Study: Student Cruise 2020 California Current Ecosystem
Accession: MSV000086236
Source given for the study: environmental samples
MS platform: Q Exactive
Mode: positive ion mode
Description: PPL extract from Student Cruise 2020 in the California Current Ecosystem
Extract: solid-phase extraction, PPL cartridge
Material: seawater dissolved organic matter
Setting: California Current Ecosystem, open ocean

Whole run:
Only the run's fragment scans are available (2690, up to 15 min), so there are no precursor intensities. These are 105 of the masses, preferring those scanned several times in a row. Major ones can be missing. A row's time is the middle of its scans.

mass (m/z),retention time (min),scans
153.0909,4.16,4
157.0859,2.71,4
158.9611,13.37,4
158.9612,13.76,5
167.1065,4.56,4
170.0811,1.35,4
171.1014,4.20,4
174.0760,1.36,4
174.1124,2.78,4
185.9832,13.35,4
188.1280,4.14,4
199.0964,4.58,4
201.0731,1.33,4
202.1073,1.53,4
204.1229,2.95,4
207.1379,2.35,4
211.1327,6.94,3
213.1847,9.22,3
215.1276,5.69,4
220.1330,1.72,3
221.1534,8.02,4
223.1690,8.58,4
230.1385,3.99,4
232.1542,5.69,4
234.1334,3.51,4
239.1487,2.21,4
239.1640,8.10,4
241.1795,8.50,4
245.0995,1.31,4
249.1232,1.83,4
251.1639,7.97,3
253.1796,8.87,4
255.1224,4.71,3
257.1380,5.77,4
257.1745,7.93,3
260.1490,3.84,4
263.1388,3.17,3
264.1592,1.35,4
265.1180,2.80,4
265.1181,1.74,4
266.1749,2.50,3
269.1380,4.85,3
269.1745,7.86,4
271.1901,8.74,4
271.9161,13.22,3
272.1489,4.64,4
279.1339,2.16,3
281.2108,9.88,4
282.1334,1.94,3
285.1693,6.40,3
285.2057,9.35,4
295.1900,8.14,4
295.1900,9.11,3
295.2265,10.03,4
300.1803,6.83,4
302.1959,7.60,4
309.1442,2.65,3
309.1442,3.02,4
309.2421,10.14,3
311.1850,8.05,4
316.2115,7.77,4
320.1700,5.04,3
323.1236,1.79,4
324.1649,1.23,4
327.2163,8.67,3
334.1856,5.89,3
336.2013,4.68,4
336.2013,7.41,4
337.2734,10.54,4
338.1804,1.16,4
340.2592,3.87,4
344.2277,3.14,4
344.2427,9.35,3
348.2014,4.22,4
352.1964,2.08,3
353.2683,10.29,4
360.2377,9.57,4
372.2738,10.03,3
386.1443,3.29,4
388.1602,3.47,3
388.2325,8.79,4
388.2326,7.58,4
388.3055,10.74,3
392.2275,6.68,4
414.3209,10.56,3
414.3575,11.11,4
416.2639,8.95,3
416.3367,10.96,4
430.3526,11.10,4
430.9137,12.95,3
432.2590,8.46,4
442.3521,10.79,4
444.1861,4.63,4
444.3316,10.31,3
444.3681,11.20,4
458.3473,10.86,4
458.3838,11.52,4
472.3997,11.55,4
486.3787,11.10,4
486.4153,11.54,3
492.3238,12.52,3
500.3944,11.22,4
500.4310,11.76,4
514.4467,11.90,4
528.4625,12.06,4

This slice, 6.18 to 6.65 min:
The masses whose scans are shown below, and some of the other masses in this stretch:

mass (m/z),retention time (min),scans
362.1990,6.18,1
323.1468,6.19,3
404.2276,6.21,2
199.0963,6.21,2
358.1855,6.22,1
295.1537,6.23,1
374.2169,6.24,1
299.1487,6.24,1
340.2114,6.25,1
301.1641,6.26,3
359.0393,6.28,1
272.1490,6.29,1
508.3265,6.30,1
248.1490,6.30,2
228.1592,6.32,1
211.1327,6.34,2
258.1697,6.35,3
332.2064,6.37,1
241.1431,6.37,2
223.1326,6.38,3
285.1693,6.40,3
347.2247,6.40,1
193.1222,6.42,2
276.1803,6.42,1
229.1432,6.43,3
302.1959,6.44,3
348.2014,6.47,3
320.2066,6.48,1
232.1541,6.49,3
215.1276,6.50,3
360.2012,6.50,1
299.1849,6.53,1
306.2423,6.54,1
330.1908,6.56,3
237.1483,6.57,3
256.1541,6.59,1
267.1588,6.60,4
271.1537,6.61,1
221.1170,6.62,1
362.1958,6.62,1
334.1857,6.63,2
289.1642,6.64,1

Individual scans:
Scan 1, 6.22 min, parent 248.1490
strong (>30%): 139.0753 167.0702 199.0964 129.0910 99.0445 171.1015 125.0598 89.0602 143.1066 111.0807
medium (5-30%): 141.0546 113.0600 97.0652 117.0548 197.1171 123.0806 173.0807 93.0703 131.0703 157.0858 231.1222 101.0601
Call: Fragments: 199.0964 C10H15O4+, 167.0702 C9H11O3+, 139.0753 C8H11O2+, 129.0910 C7H13O2+. The ion is C11H22NO5+. Confidence 1.00.

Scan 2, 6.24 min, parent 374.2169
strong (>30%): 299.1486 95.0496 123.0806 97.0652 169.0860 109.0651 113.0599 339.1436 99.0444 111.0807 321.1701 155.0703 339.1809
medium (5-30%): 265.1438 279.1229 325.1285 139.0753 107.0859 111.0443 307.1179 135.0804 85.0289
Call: Fragment formulas: 299.1486 C15H23O6+, 97.0652 C6H9O+, 95.0496 C6H7O+. Ion C18H32NO7+, likely [M+NH4]+ of C18H28O7; structure open. Confidence 0.93.

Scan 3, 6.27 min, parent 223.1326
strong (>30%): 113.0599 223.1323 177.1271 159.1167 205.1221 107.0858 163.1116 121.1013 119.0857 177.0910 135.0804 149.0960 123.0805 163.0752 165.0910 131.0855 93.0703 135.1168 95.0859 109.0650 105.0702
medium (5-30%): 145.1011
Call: Fragments: 205.1221 C13H17O2+, 177.1271 C12H17O+, 159.1167 C12H15+, 113.0599 C6H9O2+. The ion is C13H19O3+. Confidence 1.00.

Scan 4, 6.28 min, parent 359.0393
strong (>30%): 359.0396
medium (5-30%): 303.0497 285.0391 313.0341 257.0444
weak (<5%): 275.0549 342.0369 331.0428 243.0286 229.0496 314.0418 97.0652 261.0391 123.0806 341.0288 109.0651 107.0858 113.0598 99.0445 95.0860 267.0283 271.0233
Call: Peaks explained: 303.0497 C15H11O7+, 285.0391 C15H9O6+. Ion C17H11O9+, likely [M+H]+ of C17H10O9; structure open. Confidence 0.75.

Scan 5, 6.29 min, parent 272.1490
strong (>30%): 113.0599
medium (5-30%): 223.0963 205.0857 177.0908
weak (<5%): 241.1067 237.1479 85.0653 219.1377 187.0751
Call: Fragment formulas: 223.0963 C12H15O4+, 205.0857 C12H13O3+, 177.0908 C11H13O2+, 113.0599 C6H9O2+. The ion is C13H22NO5+. Confidence 1.00.

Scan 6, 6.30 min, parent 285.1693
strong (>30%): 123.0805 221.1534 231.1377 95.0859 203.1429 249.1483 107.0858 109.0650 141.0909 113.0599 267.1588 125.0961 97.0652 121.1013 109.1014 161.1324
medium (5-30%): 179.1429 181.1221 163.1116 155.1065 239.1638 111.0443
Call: Peaks explained: 231.1377 C15H19O2+, 221.1534 C14H21O2+, 203.1429 C14H19O+, 95.0859 C7H11+. The ion is C15H25O5+. Confidence 1.00.

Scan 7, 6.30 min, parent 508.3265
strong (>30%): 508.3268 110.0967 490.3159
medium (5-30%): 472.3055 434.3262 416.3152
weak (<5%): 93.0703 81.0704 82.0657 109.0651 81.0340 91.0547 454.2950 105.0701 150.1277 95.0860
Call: Fragment formulas: 490.3159 C28H44NO6+, 472.3055 C28H42NO5+, 110.0967 C7H12N+. The ion is C28H46NO7+. Confidence 1.00.

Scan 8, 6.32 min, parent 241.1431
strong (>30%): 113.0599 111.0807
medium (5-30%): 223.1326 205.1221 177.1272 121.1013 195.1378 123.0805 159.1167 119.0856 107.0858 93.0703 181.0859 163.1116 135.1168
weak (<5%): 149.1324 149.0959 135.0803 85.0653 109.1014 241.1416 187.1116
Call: Peaks explained: 223.1326 C13H19O3+, 113.0599 C6H9O2+, 111.0807 C7H11O+. The ion is C13H21O4+. Confidence 0.98.

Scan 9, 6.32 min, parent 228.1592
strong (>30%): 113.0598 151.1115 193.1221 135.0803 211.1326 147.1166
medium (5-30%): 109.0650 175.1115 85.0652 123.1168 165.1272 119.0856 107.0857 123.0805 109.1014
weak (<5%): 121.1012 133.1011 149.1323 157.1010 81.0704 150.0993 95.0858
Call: Fragments: 193.1221 C12H17O2+, 151.1115 C10H15O+, 135.0803 C9H11O+, 113.0598 C6H9O2+. The ion is C12H22NO3+. Confidence 1.00.

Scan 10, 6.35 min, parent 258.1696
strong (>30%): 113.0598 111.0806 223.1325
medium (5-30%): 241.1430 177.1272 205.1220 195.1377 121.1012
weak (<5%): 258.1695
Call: The ion is C13H24NO4+. Confidence 1.00. Class: Lactones.

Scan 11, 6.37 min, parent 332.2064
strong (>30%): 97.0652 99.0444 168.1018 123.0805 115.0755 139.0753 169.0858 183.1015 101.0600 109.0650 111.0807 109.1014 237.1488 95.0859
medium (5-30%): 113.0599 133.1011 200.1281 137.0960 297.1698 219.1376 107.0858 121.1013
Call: Assigned product ions: 99.0444 C5H7O2+, 97.0652 C6H9O+. The ion is C16H30NO6+. Confidence 0.96.

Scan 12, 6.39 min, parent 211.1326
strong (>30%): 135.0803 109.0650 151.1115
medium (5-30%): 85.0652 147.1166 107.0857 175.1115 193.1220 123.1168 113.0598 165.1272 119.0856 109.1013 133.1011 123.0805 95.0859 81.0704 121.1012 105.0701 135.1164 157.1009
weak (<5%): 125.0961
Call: Assigned ions: 151.1115 C10H15O+, 135.0803 C9H11O+, 109.0650 C7H9O+, 85.0652 C5H9O+. Ion C12H19O3+, likely [M+H]+ of C12H18O3; structure open. Confidence 0.80.

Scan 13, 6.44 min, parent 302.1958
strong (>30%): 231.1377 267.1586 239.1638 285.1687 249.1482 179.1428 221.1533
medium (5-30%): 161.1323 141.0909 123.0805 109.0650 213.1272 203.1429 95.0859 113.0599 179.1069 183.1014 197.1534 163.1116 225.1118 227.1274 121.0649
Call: Assigned ions: 267.1586 C15H23O4+, 249.1482 C15H21O3+, 239.1638 C14H23O3+, 231.1377 C15H19O2+. The ion is C15H28NO5+. Confidence 1.00.

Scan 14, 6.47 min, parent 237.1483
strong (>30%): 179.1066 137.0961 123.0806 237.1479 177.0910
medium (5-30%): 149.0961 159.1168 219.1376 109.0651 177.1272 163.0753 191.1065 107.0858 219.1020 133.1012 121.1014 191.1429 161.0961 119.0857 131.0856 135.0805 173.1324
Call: Fragment formulas: 219.1376 C14H19O2+, 179.1066 C11H15O2+, 177.0910 C11H13O2+, 159.1168 C12H15+, 149.0961 C10H13O+, 109.0651 C7H9O+. The ion is C14H21O3+. Confidence 1.00.

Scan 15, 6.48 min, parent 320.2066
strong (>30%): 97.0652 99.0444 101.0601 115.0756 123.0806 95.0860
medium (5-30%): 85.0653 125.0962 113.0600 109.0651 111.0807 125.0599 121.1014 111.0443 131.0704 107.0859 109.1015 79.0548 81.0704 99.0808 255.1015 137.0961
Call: Assigned product ions: 115.0756 C6H11O2+, 101.0601 C5H9O2+, 99.0444 C5H7O2+, 97.0652 C6H9O+, 95.0860 C7H11+, 85.0653 C5H9O+. Ion C15H30NO6+, likely [M+NH4]+ of C15H26O6; structure open. Confidence 0.91.
Possible structures for C15H26O6 [M+NH4]+ (probability): CC1(C)OCC(C2OC(C)(C)OC2C2COC(C)(C)O2)O1 22% | CC1(C)OCC(C2OC(C)(C)OC3COC(C)(C)OC32)O1 4% | not listed 74%

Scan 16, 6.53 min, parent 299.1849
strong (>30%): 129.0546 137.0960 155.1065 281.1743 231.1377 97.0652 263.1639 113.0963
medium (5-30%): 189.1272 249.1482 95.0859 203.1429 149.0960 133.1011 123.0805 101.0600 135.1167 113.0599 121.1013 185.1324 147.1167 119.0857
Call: Assigned product ions: 155.1065 C9H15O2+, 129.0546 C6H9O3+. The ion is C16H27O5+. Confidence 1.00.

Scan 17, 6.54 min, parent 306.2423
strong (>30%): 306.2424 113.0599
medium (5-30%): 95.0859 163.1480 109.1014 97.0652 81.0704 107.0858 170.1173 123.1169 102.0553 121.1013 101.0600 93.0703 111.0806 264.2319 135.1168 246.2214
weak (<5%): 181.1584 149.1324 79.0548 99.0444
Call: Assigned product ions: 113.0599 C6H9O2+, 95.0859 C7H11+. The ion is C19H32NO2+. Confidence 0.99.

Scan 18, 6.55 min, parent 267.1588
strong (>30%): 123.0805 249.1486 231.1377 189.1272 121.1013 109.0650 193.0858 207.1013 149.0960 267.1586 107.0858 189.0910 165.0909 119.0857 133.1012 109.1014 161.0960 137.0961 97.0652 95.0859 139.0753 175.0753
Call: Assigned ions: 249.1486 C15H21O3+, 231.1377 C15H19O2+, 189.1272 C13H17O+. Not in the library, but it fragments like Damsin (C=C1C(=O)OC2C1CCC(C)C1CCC(=O)C12C) offset by +18.0106 = +H2O. That gives C15H23O4+. The formula is firmer than the structure.

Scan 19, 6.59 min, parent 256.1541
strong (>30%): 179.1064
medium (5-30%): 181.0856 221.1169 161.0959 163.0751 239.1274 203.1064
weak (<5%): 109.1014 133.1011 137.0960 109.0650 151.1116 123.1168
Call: Assigned ions: 181.0856 C10H13O3+, 179.1064 C11H15O2+. The ion is C13H22NO4+. Confidence 1.00.

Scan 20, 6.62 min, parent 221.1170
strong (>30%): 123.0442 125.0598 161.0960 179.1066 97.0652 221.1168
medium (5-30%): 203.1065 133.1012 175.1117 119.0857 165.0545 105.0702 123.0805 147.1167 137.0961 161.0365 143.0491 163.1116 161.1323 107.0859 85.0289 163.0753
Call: Fragments: 125.0598 C7H9O2+, 123.0442 C7H7O2+. The ion is C13H17O3+. Confidence 0.99.

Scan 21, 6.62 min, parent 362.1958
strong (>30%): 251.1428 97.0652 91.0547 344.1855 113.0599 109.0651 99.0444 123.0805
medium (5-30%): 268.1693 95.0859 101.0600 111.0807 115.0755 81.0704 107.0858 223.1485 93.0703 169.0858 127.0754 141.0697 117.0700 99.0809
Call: Assigned ions: 251.1428 C18H19O+, 97.0652 C6H9O+, 91.0547 C7H7+. Ion C20H28NO5+, likely [M+H]+ of C20H27NO5; structure open. Confidence 0.83.

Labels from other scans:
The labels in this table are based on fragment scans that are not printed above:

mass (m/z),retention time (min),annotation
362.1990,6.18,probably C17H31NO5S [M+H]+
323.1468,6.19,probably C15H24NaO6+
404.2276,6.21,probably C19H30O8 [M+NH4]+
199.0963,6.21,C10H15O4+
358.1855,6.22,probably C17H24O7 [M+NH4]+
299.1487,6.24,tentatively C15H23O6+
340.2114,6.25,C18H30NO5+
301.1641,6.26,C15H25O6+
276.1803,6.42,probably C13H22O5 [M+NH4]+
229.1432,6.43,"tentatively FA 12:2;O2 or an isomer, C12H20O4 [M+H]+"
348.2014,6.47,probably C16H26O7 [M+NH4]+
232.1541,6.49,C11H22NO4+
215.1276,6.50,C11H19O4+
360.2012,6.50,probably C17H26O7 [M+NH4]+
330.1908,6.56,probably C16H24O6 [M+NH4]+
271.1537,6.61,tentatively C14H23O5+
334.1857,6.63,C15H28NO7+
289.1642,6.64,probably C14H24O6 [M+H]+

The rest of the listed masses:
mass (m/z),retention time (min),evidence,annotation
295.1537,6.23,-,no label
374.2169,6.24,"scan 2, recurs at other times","probably C18H28O7 [M+NH4]+ (perhaps background, or a peak's tail)"
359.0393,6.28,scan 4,probably C17H10O9 [M+H]+
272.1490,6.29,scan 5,C13H22NO5+
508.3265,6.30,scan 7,C28H46NO7+
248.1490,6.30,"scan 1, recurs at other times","C11H22NO5+ (perhaps background, or a peak's tail)"
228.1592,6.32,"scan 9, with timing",probably [M+NH4]+ of the molecule that gives 211.1327 (C12H18O3)
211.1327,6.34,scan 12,probably C12H18O3 [M+H]+
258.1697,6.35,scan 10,C13H24NO4+
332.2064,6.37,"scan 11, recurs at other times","C16H30NO6+ (perhaps background, or a peak's tail)"
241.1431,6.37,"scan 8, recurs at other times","C13H21O4+ (perhaps background, or a peak's tail)"
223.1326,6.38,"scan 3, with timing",probably [M+H-2H2O]+ of the molecule that gives 276.1803 (C13H22O5)
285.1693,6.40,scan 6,C15H25O5+
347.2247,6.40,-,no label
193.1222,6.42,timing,probably [M+H-2H2O]+ of the molecule that gives 229.1432 (tentatively FA 12:2;O2 or an isomer)
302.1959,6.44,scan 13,C15H28NO5+
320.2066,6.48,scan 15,probably C15H26O6 [M+NH4]+
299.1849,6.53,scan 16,C16H27O5+
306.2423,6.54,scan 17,C19H32NO2+
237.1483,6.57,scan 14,C14H21O3+
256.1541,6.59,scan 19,C13H22NO4+
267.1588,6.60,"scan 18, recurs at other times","C15H23O4+ (perhaps background, or a peak's tail)"
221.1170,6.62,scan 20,C13H17O3+
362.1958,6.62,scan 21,probably C20H27NO5 [M+H]+

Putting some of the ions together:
- At 6.34 min, 2 masses probably come from one molecule, C12H18O3: 211.1327 [M+H]+ and 228.1592 [M+NH4]+.
- At 6.42 min, 2 masses probably come from one molecule, C13H22O5: 276.1803 [M+NH4]+ and 223.1326 [M+H-2H2O]+.
- At 6.43 min, 2 masses probably come from one molecule, tentatively FA 12:2;O2 or an isomer (C12H20O4): 229.1432 [M+H]+ and 193.1222 [M+H-2H2O]+.